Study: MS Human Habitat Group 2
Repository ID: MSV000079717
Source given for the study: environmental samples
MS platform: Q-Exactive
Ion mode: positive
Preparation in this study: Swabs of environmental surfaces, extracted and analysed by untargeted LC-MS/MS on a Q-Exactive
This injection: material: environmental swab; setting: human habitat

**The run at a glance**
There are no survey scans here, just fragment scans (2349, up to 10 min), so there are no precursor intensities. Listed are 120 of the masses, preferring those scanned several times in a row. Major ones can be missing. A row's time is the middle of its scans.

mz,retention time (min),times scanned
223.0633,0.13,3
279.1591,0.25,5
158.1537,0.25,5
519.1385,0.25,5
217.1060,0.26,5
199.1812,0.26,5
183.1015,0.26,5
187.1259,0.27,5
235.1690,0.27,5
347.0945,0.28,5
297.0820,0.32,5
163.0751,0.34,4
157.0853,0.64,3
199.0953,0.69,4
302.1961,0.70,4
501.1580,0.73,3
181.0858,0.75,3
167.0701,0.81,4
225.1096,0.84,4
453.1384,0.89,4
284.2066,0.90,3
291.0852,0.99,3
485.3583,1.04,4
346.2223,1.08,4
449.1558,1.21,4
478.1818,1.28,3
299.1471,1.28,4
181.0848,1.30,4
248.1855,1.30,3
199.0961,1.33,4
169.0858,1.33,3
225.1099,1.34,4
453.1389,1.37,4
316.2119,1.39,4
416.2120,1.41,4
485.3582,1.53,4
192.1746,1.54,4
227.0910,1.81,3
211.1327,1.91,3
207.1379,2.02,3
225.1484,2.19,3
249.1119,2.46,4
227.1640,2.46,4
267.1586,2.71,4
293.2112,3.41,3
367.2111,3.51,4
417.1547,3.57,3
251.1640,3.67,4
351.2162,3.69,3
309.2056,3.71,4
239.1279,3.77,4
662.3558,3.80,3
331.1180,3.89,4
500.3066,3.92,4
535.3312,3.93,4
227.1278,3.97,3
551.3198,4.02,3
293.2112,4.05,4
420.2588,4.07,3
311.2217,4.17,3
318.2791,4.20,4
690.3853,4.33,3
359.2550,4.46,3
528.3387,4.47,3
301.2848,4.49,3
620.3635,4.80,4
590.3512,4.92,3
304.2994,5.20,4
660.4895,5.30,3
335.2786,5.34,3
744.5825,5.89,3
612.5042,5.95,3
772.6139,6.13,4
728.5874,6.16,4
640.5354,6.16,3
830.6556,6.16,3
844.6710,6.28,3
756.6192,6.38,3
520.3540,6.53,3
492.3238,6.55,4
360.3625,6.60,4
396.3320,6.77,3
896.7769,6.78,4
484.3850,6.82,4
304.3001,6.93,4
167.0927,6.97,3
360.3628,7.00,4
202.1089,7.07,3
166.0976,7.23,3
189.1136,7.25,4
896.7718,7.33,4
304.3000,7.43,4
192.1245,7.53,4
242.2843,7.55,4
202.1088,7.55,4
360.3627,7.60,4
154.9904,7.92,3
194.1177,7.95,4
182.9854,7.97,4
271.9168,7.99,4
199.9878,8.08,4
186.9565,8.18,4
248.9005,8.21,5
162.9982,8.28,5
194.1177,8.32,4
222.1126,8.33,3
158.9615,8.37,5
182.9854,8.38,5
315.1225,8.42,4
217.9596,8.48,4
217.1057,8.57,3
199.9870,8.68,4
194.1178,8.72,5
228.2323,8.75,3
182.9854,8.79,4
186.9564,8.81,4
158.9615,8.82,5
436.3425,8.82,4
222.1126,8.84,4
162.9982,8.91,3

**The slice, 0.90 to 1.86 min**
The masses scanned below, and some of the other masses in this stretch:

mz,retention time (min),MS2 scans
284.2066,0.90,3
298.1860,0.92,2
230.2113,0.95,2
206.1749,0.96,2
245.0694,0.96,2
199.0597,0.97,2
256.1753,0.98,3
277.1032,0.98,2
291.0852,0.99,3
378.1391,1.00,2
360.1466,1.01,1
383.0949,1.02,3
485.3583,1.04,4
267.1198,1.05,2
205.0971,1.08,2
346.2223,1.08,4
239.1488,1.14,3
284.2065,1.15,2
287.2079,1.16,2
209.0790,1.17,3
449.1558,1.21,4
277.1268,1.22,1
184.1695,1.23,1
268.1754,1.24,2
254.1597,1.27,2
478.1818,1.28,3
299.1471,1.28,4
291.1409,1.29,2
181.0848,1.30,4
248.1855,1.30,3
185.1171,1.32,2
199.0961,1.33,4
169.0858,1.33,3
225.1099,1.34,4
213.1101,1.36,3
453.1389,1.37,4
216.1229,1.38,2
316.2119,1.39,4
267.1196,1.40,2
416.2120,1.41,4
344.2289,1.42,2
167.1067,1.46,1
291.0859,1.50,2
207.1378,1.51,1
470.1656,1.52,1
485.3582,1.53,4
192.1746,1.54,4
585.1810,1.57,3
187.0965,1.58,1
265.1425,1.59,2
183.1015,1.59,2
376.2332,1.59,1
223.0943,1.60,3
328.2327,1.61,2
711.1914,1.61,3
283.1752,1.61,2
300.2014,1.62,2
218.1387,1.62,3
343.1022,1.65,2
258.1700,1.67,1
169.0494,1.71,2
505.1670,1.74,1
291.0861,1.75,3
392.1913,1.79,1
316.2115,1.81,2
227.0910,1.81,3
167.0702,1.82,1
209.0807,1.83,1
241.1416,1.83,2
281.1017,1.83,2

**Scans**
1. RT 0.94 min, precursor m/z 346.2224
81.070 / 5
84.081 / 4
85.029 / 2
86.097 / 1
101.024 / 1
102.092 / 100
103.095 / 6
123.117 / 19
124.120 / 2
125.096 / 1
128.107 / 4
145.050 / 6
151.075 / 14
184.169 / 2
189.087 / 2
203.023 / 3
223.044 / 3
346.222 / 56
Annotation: Ion C17H32NO6+, likely [M+H]+ of C17H31NO6; structure open. This scan alone may not settle the call.
Peaks: 81.070 C6H9+; 102.092 C5H12NO+; 123.117 C9H15+; 145.050 C6H9O4+; 151.075 C9H11O2+; 346.222 C17H32NO6+ precursor
Possible structures for C17H31NO6 [M+H]+ (probability): CC1(C)CC(OC(=O)CCC(=O)OCCO)CC(C)(C)N1CCO (in silico): 13%; CC1(C)CC(OCCOC(=O)CCC(=O)O)CC(C)(C)N1CCO (in silico): 4%; none of these: 83%

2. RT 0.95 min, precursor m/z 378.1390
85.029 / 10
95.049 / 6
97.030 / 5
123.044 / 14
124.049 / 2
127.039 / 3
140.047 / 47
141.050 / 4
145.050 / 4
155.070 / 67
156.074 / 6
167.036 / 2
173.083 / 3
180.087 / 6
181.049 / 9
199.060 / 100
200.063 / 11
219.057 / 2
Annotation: [M+NH4]+ of C15H20O10: Glucosyringic acid, COc1cc(C(=O)O)cc(OC)c1OC1OC(CO)C(O)C(O)C1O, or an isomer much like it. Class: Tannins.
Peaks: 85.029 C4H5O2+; 95.049 C6H7O+; 123.044 C7H7O2+; 140.047 C7H8O3+•; 145.050 C6H9O4+; 155.070 C8H11O3+; 180.087 C6H14NO5+; 181.049 C9H9O4+; 199.060 C9H11O5+
Possible structures for C15H20O10 [M+NH4]+ (probability): Glucosyringic acid, COc1cc(C(=O)O)cc(OC)c1OC1OC(CO)C(O)C(O)C1O: 40%; Benzoic acid + 1O, 2MeO, O-Hex, COc1cc(C(=O)OC2OC(CO)C(O)C(O)C2O)cc(OC)c1O: 12%; none of these: 48%

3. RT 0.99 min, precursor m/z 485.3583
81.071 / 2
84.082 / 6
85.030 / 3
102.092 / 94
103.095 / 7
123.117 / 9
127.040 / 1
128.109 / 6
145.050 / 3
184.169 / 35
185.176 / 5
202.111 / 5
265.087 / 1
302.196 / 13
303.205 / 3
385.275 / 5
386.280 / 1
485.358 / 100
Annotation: [M+H]+ of C26H48N2O6, probably CC1(C)CC(OC(=O)CCC(=O)OC2CC(C)(C)N(CCO)C(C)(C)C2)CC(C)(C)N1CCO. Class: Piperidines.
Peaks: 102.092 C5H12NO+; 123.117 C9H15+; 184.169 C11H22NO+ (*C1CC(C)(C)N(CCO)C(C)(C)C1); 302.196 C15H28NO5+ (*OC(=O)CCC(=O)OC1CC(C)(C)N(CCO)C(C)(C)C1); 385.275 C25H37O3+; 485.358 C26H49N2O6+ precursor
Possible structures for C26H48N2O6 [M+H]+ (probability): CC1(C)CC(OC(=O)CCC(=O)OC2CC(C)(C)N(CCO)C(C)(C)C2)CC(C)(C)N1CCO: 71%; CCON1C(C)(C)CC(OC(=O)CCC(=O)OC2CC(C)(C)N(OCC)C(C)(C)C2)CC1(C)C: 4%; none of these: 25%

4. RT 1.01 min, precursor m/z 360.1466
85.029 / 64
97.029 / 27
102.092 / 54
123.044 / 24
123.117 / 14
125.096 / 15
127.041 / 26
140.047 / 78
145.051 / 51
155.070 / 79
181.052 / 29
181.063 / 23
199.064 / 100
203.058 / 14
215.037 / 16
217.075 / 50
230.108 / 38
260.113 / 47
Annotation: Low-mass fragments fit 125.096 C8H13O+, 123.117 C9H15+, 123.044 C7H7O2+, 102.092 C5H12NO+, 97.029 C5H5O2+, 85.029 C4H5O2+.

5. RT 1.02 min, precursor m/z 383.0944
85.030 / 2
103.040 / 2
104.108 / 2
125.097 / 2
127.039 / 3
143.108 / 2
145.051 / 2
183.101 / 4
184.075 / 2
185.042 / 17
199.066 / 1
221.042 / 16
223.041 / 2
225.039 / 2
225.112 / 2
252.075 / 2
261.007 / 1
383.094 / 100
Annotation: Elutes with scan 2, and the two masses fit one molecule, C15H20O10, as [M+NH4]+ there and [M+Na]+ here. So this ion is probably C15H20NaO10+.
Peaks: 103.040 C4H7O3+; 125.097 C8H13O+; 127.039 C6H7O3+; 143.108 C8H15O2+; 183.101 C10H15O3+; 185.042 C6H10NaO5+; 221.042 C9H10NaO5+; 225.039 C10H9O6+; 225.112 C12H17O4+; 383.094 C15H20NaO10+ precursor

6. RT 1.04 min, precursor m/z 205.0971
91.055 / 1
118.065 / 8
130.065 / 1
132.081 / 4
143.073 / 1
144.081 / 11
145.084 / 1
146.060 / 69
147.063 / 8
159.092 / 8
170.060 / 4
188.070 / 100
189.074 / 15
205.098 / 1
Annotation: Tryptophan, C11H12N2O2, [M+H]+, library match (level 2). SMILES NC(Cc1c[nH]c2ccccc12)C(=O)O Ambiguous: O=C(O)CNCc1c[nH]c2ccccc12 fits too. Compound class: Organoheterocyclic compounds / Indoles and derivatives.
Peaks: 118.065 C8H8N+ loss of C3H5NO2; 130.065 C9H8N+ loss of C2H5NO2; 132.081 C9H10N+ loss of C2H3NO2; 144.081 C10H10N+ loss of CH3NO2; 146.060 C9H8NO+ loss of C2H5NO; 159.092 C10H11N2+ loss of CH2O2; 170.060 C11H8NO+ loss of H2O + NH3; 188.070 C11H10NO2+ loss of NH3; 205.098 C11H13N2O2+ precursor

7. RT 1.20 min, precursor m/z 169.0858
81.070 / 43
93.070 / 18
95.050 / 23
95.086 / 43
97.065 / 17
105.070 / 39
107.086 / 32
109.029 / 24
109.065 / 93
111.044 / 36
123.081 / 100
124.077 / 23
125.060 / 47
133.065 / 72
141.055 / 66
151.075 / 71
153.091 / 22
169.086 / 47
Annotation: Composition C9H13O3+; not identified further.
Peaks: 81.070 C6H9+ loss of C3H4O3; 93.070 C7H9+ loss of C2H4O3; 95.050 C6H7O+ loss of C3H6O2; 95.086 C7H11+ loss of C2H2O3; 97.065 C6H9O+ loss of C3H4O2; 105.070 C8H9+ loss of CH2O2 + H2O; 107.086 C8H11+ loss of CH2O3; 109.029 C6H5O2+ loss of C3H8O; 109.065 C7H9O+ loss of C2H4O2; 111.044 C6H7O2+ loss of C3H6O; 123.081 C8H11O+ loss of CH2O2; 125.060 C7H9O2+ loss of C2H4O; 133.065 C9H9O+ loss of 2 H2O; 141.055 C7H9O3+ loss of C2H4; 151.075 C9H11O2+ loss of H2O; 169.086 C9H13O3+ precursor

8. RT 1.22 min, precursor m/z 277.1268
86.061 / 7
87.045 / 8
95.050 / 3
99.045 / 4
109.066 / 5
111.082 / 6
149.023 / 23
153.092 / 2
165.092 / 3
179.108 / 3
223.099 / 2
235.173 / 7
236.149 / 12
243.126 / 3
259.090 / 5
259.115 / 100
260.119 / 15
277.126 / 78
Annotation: Ion formula probably C10H22NaO7+. This scan alone may not settle the call.
Peaks: 99.045 C5H7O2+; 259.115 C10H20NaO6+ loss of H2O; 277.126 C10H22NaO7+ precursor

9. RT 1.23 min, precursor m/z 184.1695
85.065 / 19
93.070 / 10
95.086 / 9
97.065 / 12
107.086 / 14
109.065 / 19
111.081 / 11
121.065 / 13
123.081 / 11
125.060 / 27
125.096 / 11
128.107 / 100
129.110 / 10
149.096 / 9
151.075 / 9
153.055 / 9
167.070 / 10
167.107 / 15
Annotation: Ion C11H22NO+, likely [M+H]+ of C11H21NO; structure open.
Peaks: 85.065 C5H9O+ loss of C6H13N; 93.070 C7H9+; 95.086 C7H11+ loss of C4H11NO; 97.065 C6H9O+ loss of C5H13N; 107.086 C8H11+; 111.081 C7H11O+ loss of C4H11N; 125.096 C8H13O+ loss of C3H9N; 128.107 C7H14NO+ loss of C4H8

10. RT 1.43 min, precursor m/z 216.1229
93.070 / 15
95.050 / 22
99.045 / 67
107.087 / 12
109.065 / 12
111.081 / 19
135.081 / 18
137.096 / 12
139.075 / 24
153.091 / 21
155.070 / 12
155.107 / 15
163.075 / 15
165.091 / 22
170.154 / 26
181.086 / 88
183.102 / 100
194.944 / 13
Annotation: Ion C10H18NO4+, likely [M+NH4]+ of C10H14O4; structure open.
Peaks: 93.070 C7H9+; 95.050 C6H7O+; 99.045 C5H7O2+; 109.065 C7H9O+; 111.081 C7H11O+; 135.081 C9H11O+; 137.096 C9H13O+ loss of CH5NO3; 139.075 C8H11O2+ loss of C2H7NO2; 153.091 C9H13O2+ loss of CH5NO2; 155.070 C8H11O3+ loss of C2H7NO; 155.107 C9H15O2+ loss of CH3NO2; 163.075 C10H11O2+ loss of 2 H2O + NH3; 181.086 C10H13O3+ loss of H2O + NH3

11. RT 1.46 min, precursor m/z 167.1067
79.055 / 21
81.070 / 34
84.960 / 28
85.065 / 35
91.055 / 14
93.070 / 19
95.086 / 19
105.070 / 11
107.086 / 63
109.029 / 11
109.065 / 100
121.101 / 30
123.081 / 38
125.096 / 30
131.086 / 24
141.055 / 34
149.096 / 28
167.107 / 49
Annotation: Composition C10H15O2+; not identified further.
Peaks: 79.055 C6H7+ loss of C4H8O2; 81.070 C6H9+ loss of C4H6O2; 85.065 C5H9O+ loss of C5H6O; 91.055 C7H7+ loss of C3H8O2; 93.070 C7H9+ loss of C3H6O2; 95.086 C7H11+ loss of C3H4O2; 105.070 C8H9+ loss of C2H6O2; 107.086 C8H11+ loss of C2H4O2; 109.029 C6H5O2+ loss of C4H10; 109.065 C7H9O+ loss of C3H6O; 121.101 C9H13+ loss of CH2O2; 123.081 C8H11O+ loss of C2H4O; 125.096 C8H13O+ loss of C2H2O; 131.086 C10H11+ loss of 2 H2O; 149.096 C10H13O+ loss of H2O; 167.107 C10H15O2+ precursor

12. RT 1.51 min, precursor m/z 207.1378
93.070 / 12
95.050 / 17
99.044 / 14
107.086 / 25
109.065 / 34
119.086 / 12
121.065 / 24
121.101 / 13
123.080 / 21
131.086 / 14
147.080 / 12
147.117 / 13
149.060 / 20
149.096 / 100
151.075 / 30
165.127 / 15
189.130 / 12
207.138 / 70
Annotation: Composition C13H19O2+; not identified further.
Peaks: 93.070 C7H9+; 95.050 C6H7O+; 99.044 C5H7O2+; 107.086 C8H11+; 109.065 C7H9O+ loss of C6H10O; 119.086 C9H11+ loss of C4H8O2; 121.065 C8H9O+ loss of C5H10O; 121.101 C9H13+ loss of C4H6O2; 123.080 C8H11O+ loss of C5H8O; 131.086 C10H11+ loss of C3H8O2; 147.080 C10H11O+ loss of C3H8O; 147.117 C11H15+ loss of C2H4O2; 149.060 C9H9O2+ loss of C4H10; 149.096 C10H13O+ loss of C3H6O; 151.075 C9H11O2+ loss of C4H8; 165.127 C11H17O+ loss of C2H2O; 207.138 C13H19O2+ precursor

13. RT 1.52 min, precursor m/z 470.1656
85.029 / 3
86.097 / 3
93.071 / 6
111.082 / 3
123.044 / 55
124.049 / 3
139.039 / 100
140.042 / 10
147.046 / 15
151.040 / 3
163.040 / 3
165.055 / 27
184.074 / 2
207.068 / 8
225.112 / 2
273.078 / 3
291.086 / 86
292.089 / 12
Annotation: Tentatively Catechin 7-O-glucopyranoside, OCC1OC(Oc2cc(O)c3c(c2)OC(c2ccc(O)c(O)c2)C(O)C3)C(O)C(O)C1O or a related isomer (C21H24O11, [M+NH4]+). Class: Flavonoids.
Peaks: 123.044 C7H7O2+; 139.039 C7H7O3+; 165.055 C9H9O3+; 291.086 C15H15O6+
Possible structures for C21H24O11 [M+NH4]+ (probability): Catechin 7-O-glucopyranoside, OCC1OC(Oc2cc(O)c3c(c2)OC(c2ccc(O)c(O)c2)C(O)C3)C(O)C(O)C1O: 38%; Catechin 3-O-glucose, OCC1OC(OC2Cc3c(O)cc(O)cc3OC2c2ccc(O)c(O)c2)C(O)C(O)C1O: 11%; Catechin-5-O-glucoside, OCC1OC(Oc2cc(O)cc3c2CC(O)C(c2ccc(O)c(O)c2)O3)C(O)C(O)C1O: 10%; Catechin 3'-glucoside, OCC1OC(Oc2cc(C3Oc4cc(O)cc(O)c4CC3O)ccc2O)C(O)C(O)C1O: 4%; Catechin 4'-O-glucopyranoside, OCC1OC(Oc2ccc(C3Oc4cc(O)cc(O)c4CC3O)cc2O)C(O)C(O)C1O: 4%; none of these: 33%

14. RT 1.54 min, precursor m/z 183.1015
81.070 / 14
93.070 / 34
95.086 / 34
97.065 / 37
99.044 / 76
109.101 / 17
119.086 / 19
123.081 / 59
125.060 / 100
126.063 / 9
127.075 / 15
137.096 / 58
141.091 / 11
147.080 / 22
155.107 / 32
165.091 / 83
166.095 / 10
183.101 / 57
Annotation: Composition C10H15O3+; not identified further.
Peaks: 81.070 C6H9+; 93.070 C7H9+ loss of C3H6O3; 95.086 C7H11+ loss of C3H4O3; 97.065 C6H9O+ loss of C4H6O2; 99.044 C5H7O2+ loss of C5H8O; 109.101 C8H13+ loss of C2H2O3; 119.086 C9H11+ loss of CH2O2 + H2O; 123.081 C8H11O+ loss of C2H4O2; 125.060 C7H9O2+ loss of C3H6O; 127.075 C7H11O2+ loss of C3H4O; 137.096 C9H13O+ loss of CH2O2; 141.091 C8H13O2+ loss of C2H2O; 147.080 C10H11O+ loss of 2 H2O; 155.107 C9H15O2+ loss of CO; 165.091 C10H13O2+ loss of H2O; 183.101 C10H15O3+ precursor

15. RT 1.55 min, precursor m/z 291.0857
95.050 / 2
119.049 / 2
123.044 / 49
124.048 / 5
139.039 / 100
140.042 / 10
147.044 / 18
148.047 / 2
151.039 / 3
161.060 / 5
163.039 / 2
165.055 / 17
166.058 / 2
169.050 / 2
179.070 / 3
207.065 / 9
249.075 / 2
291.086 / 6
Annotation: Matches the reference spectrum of epicatechin. Formula C15H14O6, ion [M+H]+, structure Oc1cc(O)c2c(c1)OC(c1ccc(O)c(O)c1)C(O)C2. Alternative with the same formula: 3`,4,4`,5,7-Pentahydroxyflavan (Oc1cc(O)c2c(c1)OC(c1ccc(O)c(O)c1)CC2O). Belongs to Flavonoids.
Peaks: 95.050 C6H7O+; 119.049 C8H7O+; 123.044 C7H7O2+; 139.039 C7H7O3+; 147.044 C9H7O2+; 151.039 C8H7O3+; 161.060 C10H9O2+; 163.039 C9H7O3+; 165.055 C9H9O3+; 169.050 C8H9O4+; 179.070 C10H11O3+; 207.065 C11H11O4+ loss of C4H4O2; 291.086 C15H15O6+ precursor

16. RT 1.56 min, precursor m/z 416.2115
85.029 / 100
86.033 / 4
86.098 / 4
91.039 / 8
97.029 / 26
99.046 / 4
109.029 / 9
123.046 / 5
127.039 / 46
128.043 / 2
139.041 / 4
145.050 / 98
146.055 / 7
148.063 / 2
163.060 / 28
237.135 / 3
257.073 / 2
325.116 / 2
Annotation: Tentatively CCCCOC1OC(CO)C(OC2OC(CO)C(O)C(O)C2O)C(O)C1O or a related isomer (C16H30O11, [M+NH4]+).
Peaks: 85.029 C4H5O2+; 91.039 C3H7O3+; 97.029 C5H5O2+; 109.029 C6H5O2+; 127.039 C6H7O3+; 145.050 C6H9O4+; 163.060 C6H11O5+
Possible structures for C16H30O11 [M+NH4]+ (probability): CCCCOC1OC(CO)C(OC2OC(CO)C(O)C(O)C2O)C(O)C1O: 34%; none of these: 66%

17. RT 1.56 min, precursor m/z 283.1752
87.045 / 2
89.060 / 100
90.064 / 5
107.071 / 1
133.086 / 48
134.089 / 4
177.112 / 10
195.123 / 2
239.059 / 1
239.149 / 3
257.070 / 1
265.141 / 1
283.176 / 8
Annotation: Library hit: Hexaethylene glycol; C12H26O7; [M+H]+; C(COCCOCCO)OCCOCCOCCO. (Organooxygen compounds).
Peaks: 87.045 C4H7O2+; 89.060 C4H9O2+ (*CCOCCO); 177.112 C8H17O4+ (*CCOCCOCCOCCO); 195.123 C8H19O5+ (*OCCOCCOCCOCCO); 239.149 C10H23O6+ loss of C2H4O; 283.176 C12H27O7+ precursor

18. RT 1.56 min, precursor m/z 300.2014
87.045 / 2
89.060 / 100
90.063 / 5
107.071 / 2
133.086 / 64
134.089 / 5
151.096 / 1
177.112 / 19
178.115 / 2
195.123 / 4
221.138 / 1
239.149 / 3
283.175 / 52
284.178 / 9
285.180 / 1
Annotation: Elutes with scan 17, and together they fit one molecule, C12H26O7, as [M+H]+ there and [M+NH4]+ here. Best structure, with high confidence: Hexaethylene glycol, OCCOCCOCCOCCOCCOCCO (C12H26O7, [M+NH4]+). Class: Organooxygen compounds.
Peaks: 89.060 C4H9O2+ (*CCOCCO); 283.175 C12H27O7+ loss of NH3
Possible structures for C12H26O7 [M+NH4]+ (probability): Hexaethylene glycol, OCCOCCOCCOCCOCCOCCO: 94%; none of these: 6%

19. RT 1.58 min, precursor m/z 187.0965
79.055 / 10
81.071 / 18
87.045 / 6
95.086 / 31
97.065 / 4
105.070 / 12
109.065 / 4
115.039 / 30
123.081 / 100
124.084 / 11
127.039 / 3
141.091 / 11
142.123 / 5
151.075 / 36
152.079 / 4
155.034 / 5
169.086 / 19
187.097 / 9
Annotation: Composition C9H15O4+; not identified further.
Peaks: 79.055 C6H7+; 81.071 C6H9+; 87.045 C4H7O2+; 95.086 C7H11+ loss of C2H4O4; 105.070 C8H9+; 115.039 C5H7O3+ loss of C4H8O; 123.081 C8H11O+ loss of CH2O2 + H2O; 141.091 C8H13O2+ loss of CH2O2; 151.075 C9H11O2+ loss of 2 H2O; 169.086 C9H13O3+ loss of H2O; 187.097 C9H15O4+ precursor

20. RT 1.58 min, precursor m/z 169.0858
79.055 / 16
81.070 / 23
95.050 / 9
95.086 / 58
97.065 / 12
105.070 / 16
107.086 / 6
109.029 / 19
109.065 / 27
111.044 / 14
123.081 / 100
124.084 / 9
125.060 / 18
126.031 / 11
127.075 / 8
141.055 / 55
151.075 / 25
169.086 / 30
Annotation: Composition C9H13O3+; not identified further.
Peaks: 79.055 C6H7+ loss of C3H6O3; 81.070 C6H9+ loss of C3H4O3; 95.050 C6H7O+ loss of C3H6O2; 95.086 C7H11+ loss of C2H2O3; 97.065 C6H9O+ loss of C3H4O2; 105.070 C8H9+ loss of CH2O2 + H2O; 107.086 C8H11+ loss of CH2O3; 109.029 C6H5O2+ loss of C3H8O; 109.065 C7H9O+ loss of C2H4O2; 111.044 C6H7O2+ loss of C3H6O; 123.081 C8H11O+ loss of CH2O2; 125.060 C7H9O2+ loss of C2H4O; 126.031 C6H6O3+•; 127.075 C7H11O2+ loss of C2H2O; 141.055 C7H9O3+ loss of C2H4; 151.075 C9H11O2+ loss of H2O; 169.086 C9H13O3+ precursor

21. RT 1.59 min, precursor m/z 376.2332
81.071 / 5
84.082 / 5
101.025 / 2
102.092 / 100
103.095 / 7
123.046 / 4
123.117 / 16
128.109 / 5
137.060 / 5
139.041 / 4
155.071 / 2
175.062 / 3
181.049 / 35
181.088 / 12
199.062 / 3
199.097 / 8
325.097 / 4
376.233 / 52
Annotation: Low-mass fragments fit 123.117 C9H15+, 102.092 C5H12NO+.

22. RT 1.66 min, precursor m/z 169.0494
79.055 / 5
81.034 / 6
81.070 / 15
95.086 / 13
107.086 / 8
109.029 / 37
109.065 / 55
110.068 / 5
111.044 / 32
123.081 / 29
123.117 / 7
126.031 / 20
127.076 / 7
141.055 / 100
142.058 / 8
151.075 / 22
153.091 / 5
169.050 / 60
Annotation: Composition C8H9O4+; not identified further.
Peaks: 79.055 C6H7+ loss of C2H2O4; 81.034 C5H5O+ loss of C3H4O3; 81.070 C6H9+ loss of C2O4; 109.029 C6H5O2+ loss of C2H4O2; 111.044 C6H7O2+ loss of C2H2O2; 126.031 C6H6O3+•; 141.055 C7H9O3+ loss of CO; 169.050 C8H9O4+ precursor

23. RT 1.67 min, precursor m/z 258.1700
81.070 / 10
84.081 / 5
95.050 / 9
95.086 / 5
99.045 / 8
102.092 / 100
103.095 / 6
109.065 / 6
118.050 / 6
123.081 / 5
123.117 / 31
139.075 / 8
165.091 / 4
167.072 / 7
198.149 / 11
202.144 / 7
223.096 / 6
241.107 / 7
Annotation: Composition C13H24NO4+; not identified further.
Peaks: 81.070 C6H9+; 95.050 C6H7O+; 95.086 C7H11+; 99.045 C5H7O2+; 109.065 C7H9O+; 123.081 C8H11O+; 123.117 C9H15+; 139.075 C8H11O2+; 165.091 C10H13O2+; 198.149 C11H20NO2+ loss of C2H4O2; 202.144 C10H20NO3+ loss of C3H4O

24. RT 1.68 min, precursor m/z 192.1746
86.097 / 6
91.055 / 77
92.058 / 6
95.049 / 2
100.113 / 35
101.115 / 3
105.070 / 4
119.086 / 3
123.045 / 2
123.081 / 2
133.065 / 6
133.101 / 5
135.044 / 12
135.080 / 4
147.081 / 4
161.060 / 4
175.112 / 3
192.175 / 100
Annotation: Tentatively Benzyl-triethylammonium, CC[N+](CC)(CC)Cc1ccccc1 (C13H22N, [M]+). Class: Benzene and substituted derivatives.
Peaks: 86.097 C5H12N+; 91.055 C7H7+; 100.113 C6H14N+ loss of C7H8; 105.070 C8H9+ loss of C5H13N; 192.175 C13H22N+ precursor
Possible structures for C13H22N [M]+ (probability): Benzyl-triethylammonium, CC[N+](CC)(CC)Cc1ccccc1: 69%; none of these: 31%

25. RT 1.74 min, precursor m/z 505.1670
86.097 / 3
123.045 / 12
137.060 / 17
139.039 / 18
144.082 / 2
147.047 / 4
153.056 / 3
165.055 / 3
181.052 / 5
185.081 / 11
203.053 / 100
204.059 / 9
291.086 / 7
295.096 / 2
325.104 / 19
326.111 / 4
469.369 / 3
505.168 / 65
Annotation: Tentatively Hovetrichoside A, COc1cc(C(CO)C(OC2OC(CO)C(O)C(O)C2O)c2ccc(O)c(OC)c2)ccc1O or a related isomer (C23H30O11, [M+Na]+). Class: Stilbenes.
Peaks: 123.045 C7H7O2+; 137.060 C8H9O2+; 139.039 C7H7O3+; 185.081 C9H13O4+; 203.053 C6H12NaO6+; 291.086 C15H15O6+; 325.104 C17H18NaO5+; 505.168 C23H30NaO11+ precursor

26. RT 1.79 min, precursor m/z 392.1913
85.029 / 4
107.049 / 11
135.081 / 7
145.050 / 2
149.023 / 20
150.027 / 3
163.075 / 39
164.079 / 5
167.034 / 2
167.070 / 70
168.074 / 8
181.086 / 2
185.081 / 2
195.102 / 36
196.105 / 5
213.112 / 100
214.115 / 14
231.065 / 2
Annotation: Tentatively Dihydrosyringin, COc1cc(CCCO)cc(OC)c1OC1OC(CO)C(O)C(O)C1O or a related isomer (C17H26O9, [M+NH4]+). Class: Organooxygen compounds.
Peaks: 85.029 C4H5O2+; 107.049 C7H7O+; 135.081 C9H11O+; 149.023 C8H5O3+; 163.075 C10H11O2+; 167.070 C9H11O3+; 195.102 C11H15O3+; 213.112 C11H17O4+

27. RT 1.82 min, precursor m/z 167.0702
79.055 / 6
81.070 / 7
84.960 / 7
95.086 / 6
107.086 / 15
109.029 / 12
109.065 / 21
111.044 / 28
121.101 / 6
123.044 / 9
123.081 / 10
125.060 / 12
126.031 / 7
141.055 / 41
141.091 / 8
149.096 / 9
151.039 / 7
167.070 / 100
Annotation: Composition C9H11O3+; not identified further.
Peaks: 79.055 C6H7+ loss of C3H4O3; 81.070 C6H9+ loss of C3H2O3; 95.086 C7H11+ loss of C2O3; 109.029 C6H5O2+ loss of C3H6O; 109.065 C7H9O+ loss of C2H2O2; 111.044 C6H7O2+ loss of C3H4O; 123.044 C7H7O2+ loss of C2H4O; 123.081 C8H11O+ loss of CO2; 125.060 C7H9O2+ loss of C2H2O; 126.031 C6H6O3+•; 141.055 C7H9O3+ loss of C2H2; 151.039 C8H7O3+ loss of CH4; 167.070 C9H11O3+ precursor

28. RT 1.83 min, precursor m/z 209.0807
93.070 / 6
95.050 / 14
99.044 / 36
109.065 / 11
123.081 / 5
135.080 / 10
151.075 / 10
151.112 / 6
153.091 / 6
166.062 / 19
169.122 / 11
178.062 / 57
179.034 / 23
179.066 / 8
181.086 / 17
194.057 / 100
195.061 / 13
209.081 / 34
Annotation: Composition C11H13O4+; not identified further.
Peaks: 93.070 C7H9+; 95.050 C6H7O+; 99.044 C5H7O2+; 109.065 C7H9O+; 123.081 C8H11O+ loss of C3H2O3; 135.080 C9H11O+ loss of C2H2O3; 151.075 C9H11O2+ loss of C2H2O2; 153.091 C9H13O2+ loss of C2O2; 166.062 C9H10O3+•; 178.062 C10H10O3+•; 179.034 C9H7O4+ loss of C2H6; 181.086 C10H13O3+ loss of CO; 194.057 C10H10O4+•; 209.081 C11H13O4+ precursor

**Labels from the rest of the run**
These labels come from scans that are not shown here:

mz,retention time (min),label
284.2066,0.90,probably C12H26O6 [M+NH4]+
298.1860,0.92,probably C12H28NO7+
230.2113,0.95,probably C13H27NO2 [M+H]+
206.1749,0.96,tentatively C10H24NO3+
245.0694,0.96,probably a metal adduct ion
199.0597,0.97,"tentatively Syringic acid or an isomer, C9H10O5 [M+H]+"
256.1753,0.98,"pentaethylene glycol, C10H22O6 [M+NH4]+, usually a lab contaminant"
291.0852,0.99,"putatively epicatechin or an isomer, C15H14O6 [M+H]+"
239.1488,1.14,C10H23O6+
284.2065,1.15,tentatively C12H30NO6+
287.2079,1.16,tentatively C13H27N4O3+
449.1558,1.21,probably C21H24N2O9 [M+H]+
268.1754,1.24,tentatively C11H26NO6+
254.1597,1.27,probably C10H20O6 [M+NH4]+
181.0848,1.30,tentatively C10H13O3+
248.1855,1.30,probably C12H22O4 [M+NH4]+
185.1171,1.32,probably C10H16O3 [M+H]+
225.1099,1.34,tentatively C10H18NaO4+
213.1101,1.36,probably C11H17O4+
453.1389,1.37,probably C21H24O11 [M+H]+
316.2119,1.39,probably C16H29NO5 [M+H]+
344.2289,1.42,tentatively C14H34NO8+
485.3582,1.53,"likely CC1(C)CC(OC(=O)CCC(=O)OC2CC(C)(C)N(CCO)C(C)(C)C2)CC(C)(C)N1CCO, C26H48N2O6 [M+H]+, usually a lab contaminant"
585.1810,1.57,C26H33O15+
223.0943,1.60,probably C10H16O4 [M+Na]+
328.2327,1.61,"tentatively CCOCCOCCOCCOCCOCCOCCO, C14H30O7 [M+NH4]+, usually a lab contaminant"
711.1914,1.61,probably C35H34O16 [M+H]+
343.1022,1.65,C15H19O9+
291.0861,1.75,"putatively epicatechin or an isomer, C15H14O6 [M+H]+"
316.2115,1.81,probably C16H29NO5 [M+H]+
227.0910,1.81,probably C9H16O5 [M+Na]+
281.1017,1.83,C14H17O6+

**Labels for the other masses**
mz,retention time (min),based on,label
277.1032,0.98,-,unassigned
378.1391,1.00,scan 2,"Glucosyringic acid or an isomer, C15H20O10 [M+NH4]+"
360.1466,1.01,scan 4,unassigned
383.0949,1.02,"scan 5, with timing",probably [M+Na]+ of the molecule that gives 378.1391 (Glucosyringic acid or an isomer)
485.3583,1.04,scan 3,"likely CC1(C)CC(OC(=O)CCC(=O)OC2CC(C)(C)N(CCO)C(C)(C)C2)CC(C)(C)N1CCO, C26H48N2O6 [M+H]+, usually a lab contaminant"
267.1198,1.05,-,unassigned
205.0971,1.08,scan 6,"putatively Tryptophan or an isomer, C11H12N2O2 [M+H]+"
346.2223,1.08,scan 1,probably C17H31NO6 [M+H]+
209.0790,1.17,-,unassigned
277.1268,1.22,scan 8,tentatively C10H22NaO7+
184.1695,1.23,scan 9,probably C11H21NO [M+H]+
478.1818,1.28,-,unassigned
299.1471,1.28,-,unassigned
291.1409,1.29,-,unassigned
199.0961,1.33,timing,probably [M+H]+ of the molecule that gives 216.1229 (C10H14O4)
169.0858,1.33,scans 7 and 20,C9H13O3+
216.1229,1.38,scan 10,probably C10H14O4 [M+NH4]+
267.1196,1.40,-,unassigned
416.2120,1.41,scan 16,"tentatively CCCCOC1OC(CO)C(OC2OC(CO)C(O)C(O)C2O)C(O)C1O or an isomer, C16H30O11 [M+NH4]+"
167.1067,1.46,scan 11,C10H15O2+
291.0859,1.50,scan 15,"putatively epicatechin or an isomer, C15H14O6 [M+H]+"
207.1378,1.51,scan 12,C13H19O2+
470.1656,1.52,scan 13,"tentatively Catechin 7-O-glucopyranoside or an isomer, C21H24O11 [M+NH4]+"
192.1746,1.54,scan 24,"tentatively Benzyl-triethylammonium, C13H22N [M]+, usually a lab contaminant"
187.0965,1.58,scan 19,C9H15O4+
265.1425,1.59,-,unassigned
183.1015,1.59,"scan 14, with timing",probably [M+H-H2O]+ of the molecule that gives 223.0943 (C10H16O4)
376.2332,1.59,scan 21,unassigned
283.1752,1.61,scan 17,"putatively Hexaethylene glycol, C12H26O7 [M+H]+, usually a lab contaminant"
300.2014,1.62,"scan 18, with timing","probably [M+NH4]+ of the molecule that gives 283.1752 (putatively Hexaethylene glycol), usually a lab contaminant"
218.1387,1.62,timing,probably [M+NH4]+ of the molecule that gives 223.0943 (C10H16O4)
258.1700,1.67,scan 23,C13H24NO4+
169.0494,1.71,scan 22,C8H9O4+
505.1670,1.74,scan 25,"tentatively Hovetrichoside A or an isomer, C23H30O11 [M+Na]+"
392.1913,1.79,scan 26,"tentatively Dihydrosyringin or an isomer, C17H26O9 [M+NH4]+"
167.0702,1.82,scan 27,C9H11O3+
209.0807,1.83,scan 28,C11H13O4+
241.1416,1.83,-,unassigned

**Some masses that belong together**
- At 1.00 min, 2 masses probably come from one molecule, Glucosyringic acid or an isomer (C15H20O10): 378.1391 [M+NH4]+ and 383.0949 [M+Na]+.
- At 1.38 min, 2 masses probably come from one molecule, C10H14O4: 216.1229 [M+NH4]+ and 199.0961 [M+H]+.
- At 1.60 min, 3 masses probably come from one molecule, C10H16O4: 223.0943 [M+Na]+, 218.1387 [M+NH4]+ and 183.1015 [M+H-H2O]+.
- At 1.61 min, 2 masses probably come from one molecule, putatively Hexaethylene glycol (C12H26O7), usually a lab contaminant: 283.1752 [M+H]+ and 300.2014 [M+NH4]+.